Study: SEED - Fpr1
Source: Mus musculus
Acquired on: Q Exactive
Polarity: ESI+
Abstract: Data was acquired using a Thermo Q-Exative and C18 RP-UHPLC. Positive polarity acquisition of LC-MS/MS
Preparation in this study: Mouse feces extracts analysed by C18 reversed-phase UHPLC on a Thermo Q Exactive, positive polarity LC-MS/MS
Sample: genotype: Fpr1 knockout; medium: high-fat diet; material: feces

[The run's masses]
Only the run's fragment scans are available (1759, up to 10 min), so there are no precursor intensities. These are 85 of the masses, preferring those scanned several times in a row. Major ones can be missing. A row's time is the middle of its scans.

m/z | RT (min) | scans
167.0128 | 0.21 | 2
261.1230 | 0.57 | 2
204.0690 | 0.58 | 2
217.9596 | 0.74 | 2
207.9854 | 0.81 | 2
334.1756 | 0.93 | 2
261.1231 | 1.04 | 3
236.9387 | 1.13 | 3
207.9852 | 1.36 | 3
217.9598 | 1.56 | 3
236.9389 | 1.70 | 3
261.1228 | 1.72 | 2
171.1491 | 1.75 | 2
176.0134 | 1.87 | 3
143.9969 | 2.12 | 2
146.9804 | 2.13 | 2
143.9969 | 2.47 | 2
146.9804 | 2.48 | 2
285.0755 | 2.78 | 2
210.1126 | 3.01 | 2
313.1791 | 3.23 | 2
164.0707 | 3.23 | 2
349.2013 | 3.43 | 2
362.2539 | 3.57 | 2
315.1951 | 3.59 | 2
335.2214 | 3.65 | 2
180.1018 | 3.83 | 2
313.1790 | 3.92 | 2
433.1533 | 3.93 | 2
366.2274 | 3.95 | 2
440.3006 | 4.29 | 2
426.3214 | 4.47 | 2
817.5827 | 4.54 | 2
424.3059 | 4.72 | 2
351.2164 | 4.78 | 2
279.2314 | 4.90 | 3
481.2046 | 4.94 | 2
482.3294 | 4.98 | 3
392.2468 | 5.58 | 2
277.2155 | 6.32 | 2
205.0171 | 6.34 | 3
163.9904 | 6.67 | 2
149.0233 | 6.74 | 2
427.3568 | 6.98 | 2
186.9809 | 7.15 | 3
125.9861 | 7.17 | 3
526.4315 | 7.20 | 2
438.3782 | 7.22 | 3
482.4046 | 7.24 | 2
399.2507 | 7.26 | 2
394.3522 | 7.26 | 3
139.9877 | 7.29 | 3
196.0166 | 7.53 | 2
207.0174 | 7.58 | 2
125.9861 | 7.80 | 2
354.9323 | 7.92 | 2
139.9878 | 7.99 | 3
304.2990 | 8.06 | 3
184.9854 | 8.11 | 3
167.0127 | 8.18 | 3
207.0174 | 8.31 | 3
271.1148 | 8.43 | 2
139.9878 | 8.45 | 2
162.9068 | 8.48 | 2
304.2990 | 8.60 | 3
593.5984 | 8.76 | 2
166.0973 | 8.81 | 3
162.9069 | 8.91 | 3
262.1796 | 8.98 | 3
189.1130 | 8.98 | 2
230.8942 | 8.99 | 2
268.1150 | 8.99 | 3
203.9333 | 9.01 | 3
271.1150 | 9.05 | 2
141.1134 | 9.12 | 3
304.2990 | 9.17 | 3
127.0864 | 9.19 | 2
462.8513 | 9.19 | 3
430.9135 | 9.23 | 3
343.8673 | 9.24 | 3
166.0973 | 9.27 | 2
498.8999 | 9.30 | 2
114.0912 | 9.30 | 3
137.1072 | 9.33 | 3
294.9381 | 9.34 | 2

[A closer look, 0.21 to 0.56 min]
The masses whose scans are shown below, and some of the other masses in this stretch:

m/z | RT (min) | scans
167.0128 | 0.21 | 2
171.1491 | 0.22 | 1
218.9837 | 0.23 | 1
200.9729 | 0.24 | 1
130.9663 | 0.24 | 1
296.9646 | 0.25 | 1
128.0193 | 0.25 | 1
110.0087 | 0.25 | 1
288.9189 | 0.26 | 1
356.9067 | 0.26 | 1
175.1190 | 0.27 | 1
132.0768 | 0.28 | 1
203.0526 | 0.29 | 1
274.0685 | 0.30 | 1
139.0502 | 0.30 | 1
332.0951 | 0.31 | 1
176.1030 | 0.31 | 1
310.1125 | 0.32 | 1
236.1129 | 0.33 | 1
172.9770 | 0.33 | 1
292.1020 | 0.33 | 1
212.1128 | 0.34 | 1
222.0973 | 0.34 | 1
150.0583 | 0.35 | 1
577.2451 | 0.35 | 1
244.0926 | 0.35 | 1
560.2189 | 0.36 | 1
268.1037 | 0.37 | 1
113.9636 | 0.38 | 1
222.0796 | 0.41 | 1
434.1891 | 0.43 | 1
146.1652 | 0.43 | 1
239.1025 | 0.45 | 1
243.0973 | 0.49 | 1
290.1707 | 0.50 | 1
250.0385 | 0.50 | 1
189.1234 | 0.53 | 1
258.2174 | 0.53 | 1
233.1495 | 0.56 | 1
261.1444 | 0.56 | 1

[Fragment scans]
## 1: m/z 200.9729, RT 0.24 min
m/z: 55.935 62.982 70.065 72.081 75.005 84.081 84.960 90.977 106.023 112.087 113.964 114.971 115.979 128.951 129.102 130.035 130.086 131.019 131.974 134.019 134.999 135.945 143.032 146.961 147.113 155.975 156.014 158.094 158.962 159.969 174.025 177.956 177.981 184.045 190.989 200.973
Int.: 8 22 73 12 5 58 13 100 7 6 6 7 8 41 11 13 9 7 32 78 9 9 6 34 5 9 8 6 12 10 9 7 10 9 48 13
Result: Probably not a sample metabolite as such: iron adduct ion, FeC5H7NO4+. A better scan would help confirm this.

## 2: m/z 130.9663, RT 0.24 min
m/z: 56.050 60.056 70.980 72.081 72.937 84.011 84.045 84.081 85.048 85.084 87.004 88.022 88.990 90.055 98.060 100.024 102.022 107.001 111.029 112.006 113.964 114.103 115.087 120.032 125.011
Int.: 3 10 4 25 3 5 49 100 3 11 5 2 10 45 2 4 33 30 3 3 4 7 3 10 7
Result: Probably not a sample metabolite as such: iron adduct ion, FeC2H5NO2+. A better scan would help confirm this.

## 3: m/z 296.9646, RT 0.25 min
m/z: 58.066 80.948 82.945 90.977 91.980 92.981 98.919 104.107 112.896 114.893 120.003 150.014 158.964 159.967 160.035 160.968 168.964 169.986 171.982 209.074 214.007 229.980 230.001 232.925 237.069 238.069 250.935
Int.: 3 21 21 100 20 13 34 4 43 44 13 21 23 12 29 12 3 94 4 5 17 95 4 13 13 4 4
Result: Reads as inorganic or metal-containing ion.

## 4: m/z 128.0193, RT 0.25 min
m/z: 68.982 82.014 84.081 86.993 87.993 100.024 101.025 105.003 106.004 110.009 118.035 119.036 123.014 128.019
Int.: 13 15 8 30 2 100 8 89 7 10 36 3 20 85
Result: Probably not a sample metabolite as such: magnesium adduct ion, MgC3H6NO3+.

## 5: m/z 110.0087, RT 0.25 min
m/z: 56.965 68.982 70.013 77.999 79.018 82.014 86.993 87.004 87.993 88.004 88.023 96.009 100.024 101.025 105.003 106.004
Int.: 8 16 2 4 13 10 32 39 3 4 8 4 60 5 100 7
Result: Probably not a sample metabolite as such: magnesium adduct ion, MgC3H4NO2+.

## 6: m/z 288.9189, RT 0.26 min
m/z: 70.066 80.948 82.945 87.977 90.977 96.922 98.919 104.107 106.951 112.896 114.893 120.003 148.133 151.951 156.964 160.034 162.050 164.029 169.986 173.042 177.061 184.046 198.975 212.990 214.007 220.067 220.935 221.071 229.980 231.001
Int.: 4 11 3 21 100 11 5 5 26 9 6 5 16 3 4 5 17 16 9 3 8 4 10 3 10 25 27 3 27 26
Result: Reads as inorganic or metal-containing ion. A better scan would help confirm this.

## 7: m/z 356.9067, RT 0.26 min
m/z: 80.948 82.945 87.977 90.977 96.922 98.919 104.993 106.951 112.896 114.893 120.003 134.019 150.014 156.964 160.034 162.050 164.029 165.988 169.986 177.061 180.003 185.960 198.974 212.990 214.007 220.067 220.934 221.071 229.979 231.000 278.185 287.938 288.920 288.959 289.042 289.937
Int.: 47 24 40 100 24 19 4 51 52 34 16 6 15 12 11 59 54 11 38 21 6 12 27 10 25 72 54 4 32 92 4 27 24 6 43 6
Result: Reads as inorganic or metal-containing ion. A better scan would help confirm this.

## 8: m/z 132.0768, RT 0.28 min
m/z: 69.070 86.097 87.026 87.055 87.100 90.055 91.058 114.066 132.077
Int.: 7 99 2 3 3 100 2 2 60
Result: [M+H]+ of C4H9N3O2, probably Creatine, CN(CC(=O)O)C(=N)N.
Possible structures for C4H9N3O2 [M+H]+ (probability):
- Creatine, CN(CC(=O)O)C(=N)N, p=0.87
- not listed, p=0.13

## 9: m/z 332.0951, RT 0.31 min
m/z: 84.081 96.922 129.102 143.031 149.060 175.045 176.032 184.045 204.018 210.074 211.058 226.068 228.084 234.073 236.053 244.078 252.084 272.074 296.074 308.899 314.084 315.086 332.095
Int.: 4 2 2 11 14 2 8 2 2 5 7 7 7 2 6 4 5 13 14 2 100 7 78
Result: Formula C11H19NO9, ion [M+Na]+. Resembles N-acetylneuraminate (CC(O)=NC1C(O)CC(O)(C(=O)O)OC1C(O)C(O)CO) but not peak for peak; possibly an isomer.

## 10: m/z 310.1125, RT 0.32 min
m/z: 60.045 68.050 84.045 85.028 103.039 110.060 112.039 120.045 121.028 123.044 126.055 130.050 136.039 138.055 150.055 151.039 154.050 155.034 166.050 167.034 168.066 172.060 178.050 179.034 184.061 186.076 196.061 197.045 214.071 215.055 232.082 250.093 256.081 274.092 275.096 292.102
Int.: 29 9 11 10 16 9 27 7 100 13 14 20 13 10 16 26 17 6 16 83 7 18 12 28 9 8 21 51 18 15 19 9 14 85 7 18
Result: Elutes with scan 9, and the two masses fit one molecule, C11H19NO9, as [M+Na]+ there and [M+H]+ here. Neutral formula C11H19NO9 ([M+H]+); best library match N-acetylneuraminate, SMILES CC(O)=NC1C(O)CC(O)(C(=O)O)OC1C(O)C(O)CO. The isomer Aceneuramic acid (CC(=O)NC(C(O)CC(=O)C(=O)O)C(O)C(O)C(O)CO) fits about as well. Compound class: Organic oxygen compounds > Organooxygen compounds.

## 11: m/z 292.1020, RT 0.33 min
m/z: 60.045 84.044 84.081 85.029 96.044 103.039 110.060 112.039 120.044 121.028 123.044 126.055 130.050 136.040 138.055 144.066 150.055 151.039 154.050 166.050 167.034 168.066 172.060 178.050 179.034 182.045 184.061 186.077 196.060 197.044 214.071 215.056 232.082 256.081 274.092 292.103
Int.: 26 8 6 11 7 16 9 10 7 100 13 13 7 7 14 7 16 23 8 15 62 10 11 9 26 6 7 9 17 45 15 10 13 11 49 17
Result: Appears at about the same time as scan 10, and the two masses fit one molecule, C11H19NO9, as [M+H]+ there and [M+H-H2O]+ here. The ion is then C11H18NO8+.

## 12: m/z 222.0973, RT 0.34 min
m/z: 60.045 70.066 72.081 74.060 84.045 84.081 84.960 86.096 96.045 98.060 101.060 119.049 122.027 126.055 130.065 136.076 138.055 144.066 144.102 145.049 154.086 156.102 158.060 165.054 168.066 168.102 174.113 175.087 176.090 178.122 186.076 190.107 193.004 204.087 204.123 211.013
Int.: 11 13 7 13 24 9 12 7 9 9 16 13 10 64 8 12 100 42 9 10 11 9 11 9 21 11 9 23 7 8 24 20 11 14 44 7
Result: C8H16NO6+; most likely C8H15NO6 as [M+H]+. No structure assigned. Class: Organooxygen compounds.

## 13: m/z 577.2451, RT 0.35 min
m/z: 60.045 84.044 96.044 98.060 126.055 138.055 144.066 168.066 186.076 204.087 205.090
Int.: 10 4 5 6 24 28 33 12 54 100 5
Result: Best ion formula, uncertain: C21H41N2O16+.
Possible structures for C21H37NO16 [M+NH4]+ (probability):
- COC1C(O)C(CO)OC(OCC2OC(O)C(O)C(O)C2O)C1OC1OC(CO)C(O)C(O)C1NC(C)=O, p=0.08
- COC1C(O)C(OC2C(CO)OC(O)C(O)C2O)OC(CO)C1OC1OC(CO)C(O)C(O)C1NC(C)=O, p=0.06
- COC1C(CO)OC(OCC2OC(O)C(O)C(O)C2O)C(OC2OC(CO)C(O)C(O)C2NC(C)=O)C1O, p=0.05
- COC1C(COC2OC(CO)C(O)C(O)C2OC2OC(CO)C(O)C(O)C2NC(C)=O)OC(O)C(O)C1O, p=0.04
- COCC1OC(OCC2OC(O)C(O)C(O)C2O)C(OC2OC(CO)C(O)C(O)C2NC(C)=O)C(O)C1O, p=0.04
- not listed, p=0.73

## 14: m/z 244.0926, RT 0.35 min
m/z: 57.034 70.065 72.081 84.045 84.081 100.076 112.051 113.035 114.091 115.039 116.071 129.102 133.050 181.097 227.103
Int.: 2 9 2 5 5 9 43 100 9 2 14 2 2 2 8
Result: Neutral losses: C5H8O4 to 112.051. C9H14N3O5+; most likely C9H13N3O5 as [M+H]+. No structure assigned.

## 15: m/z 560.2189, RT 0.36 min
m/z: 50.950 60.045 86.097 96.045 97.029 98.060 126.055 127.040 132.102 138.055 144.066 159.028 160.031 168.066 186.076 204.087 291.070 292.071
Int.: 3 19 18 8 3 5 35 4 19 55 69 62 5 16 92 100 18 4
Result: Fragment formulas: 204.087 C8H14NO5+, 186.076 C8H12NO4+, 159.028 C6H7O5+, 144.066 C6H10NO3+, 138.055 C7H8NO2+, 126.055 C6H8NO2+. Best ion formula, uncertain: C21H38NO16+.

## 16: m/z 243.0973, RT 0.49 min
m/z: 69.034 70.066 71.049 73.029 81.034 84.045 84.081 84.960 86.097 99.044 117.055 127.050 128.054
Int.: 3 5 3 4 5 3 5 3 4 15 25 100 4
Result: Neutral formula C10H14N2O5 ([M+H]+); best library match Thymidine, SMILES Cc1cn(C2CC(O)C(CO)O2)c(=O)nc1O.

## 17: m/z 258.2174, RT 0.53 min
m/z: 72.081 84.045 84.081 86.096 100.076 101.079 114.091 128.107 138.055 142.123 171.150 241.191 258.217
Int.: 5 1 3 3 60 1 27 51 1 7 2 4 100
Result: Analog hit: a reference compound | CCCC(=O)NCCCCNCCCN | [M+H]+ | delta +42.0106 | +C2H2O. That gives C13H27N3O2 ([M+H]+). The scaffold is a hypothesis.

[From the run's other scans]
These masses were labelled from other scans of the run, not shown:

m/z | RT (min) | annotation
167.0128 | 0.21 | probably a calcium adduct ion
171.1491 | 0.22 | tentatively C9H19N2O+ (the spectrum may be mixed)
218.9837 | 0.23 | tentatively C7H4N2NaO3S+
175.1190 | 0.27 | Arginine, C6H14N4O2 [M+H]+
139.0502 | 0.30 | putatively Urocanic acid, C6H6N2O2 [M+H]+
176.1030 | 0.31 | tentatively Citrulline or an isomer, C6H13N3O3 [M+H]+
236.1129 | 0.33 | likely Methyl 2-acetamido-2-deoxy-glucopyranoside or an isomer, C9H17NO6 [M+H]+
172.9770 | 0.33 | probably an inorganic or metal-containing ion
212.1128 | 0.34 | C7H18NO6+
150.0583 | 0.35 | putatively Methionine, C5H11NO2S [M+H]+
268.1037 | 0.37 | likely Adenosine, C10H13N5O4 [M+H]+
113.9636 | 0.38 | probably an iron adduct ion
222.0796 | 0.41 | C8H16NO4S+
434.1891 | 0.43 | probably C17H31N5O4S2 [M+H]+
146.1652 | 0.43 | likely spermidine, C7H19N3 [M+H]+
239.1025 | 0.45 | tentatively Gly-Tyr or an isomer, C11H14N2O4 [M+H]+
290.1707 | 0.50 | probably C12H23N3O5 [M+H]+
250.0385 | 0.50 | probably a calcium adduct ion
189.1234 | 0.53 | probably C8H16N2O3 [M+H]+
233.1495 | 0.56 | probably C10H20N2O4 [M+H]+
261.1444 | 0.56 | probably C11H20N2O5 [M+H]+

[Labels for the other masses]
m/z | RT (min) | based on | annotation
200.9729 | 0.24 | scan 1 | probably an iron adduct ion
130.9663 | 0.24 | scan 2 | probably an iron adduct ion
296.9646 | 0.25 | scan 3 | probably an inorganic or metal-containing ion
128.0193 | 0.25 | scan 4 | probably a magnesium adduct ion
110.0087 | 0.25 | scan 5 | probably a magnesium adduct ion
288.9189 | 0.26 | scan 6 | probably an inorganic or metal-containing ion
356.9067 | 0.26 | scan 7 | probably an inorganic or metal-containing ion
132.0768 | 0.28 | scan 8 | likely Creatine, C4H9N3O2 [M+H]+
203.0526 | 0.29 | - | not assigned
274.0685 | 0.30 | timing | probably [M+K]+ of the molecule that gives 236.1129 (likely Methyl 2-acetamido-2-deoxy-glucopyranoside or an isomer)
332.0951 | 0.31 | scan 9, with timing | probably [M+Na]+ of the molecule that gives 310.1125 (putatively N-acetylneuraminate or an isomer)
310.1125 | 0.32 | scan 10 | putatively N-acetylneuraminate or an isomer, C11H19NO9 [M+H]+
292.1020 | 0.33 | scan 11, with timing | probably [M+H-H2O]+ of the molecule that gives 310.1125 (putatively N-acetylneuraminate or an isomer)
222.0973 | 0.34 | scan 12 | probably C8H15NO6 [M+H]+
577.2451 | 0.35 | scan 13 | tentatively C21H41N2O16+
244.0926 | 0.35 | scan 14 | probably C9H13N3O5 [M+H]+
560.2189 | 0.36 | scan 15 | tentatively C21H38NO16+
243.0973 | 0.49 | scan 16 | putatively Thymidine, C10H14N2O5 [M+H]+
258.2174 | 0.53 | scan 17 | probably C13H27N3O2 [M+H]+

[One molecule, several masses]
- At 0.32 min, 3 masses probably come from one molecule, putatively N-acetylneuraminate or an isomer (C11H19NO9): 310.1125 [M+H]+, 332.0951 [M+Na]+ and 292.1020 [M+H-H2O]+.
- At 0.33 min, 2 masses probably come from one molecule, likely Methyl 2-acetamido-2-deoxy-glucopyranoside or an isomer (C9H17NO6): 236.1129 [M+H]+ and 274.0685 [M+K]+.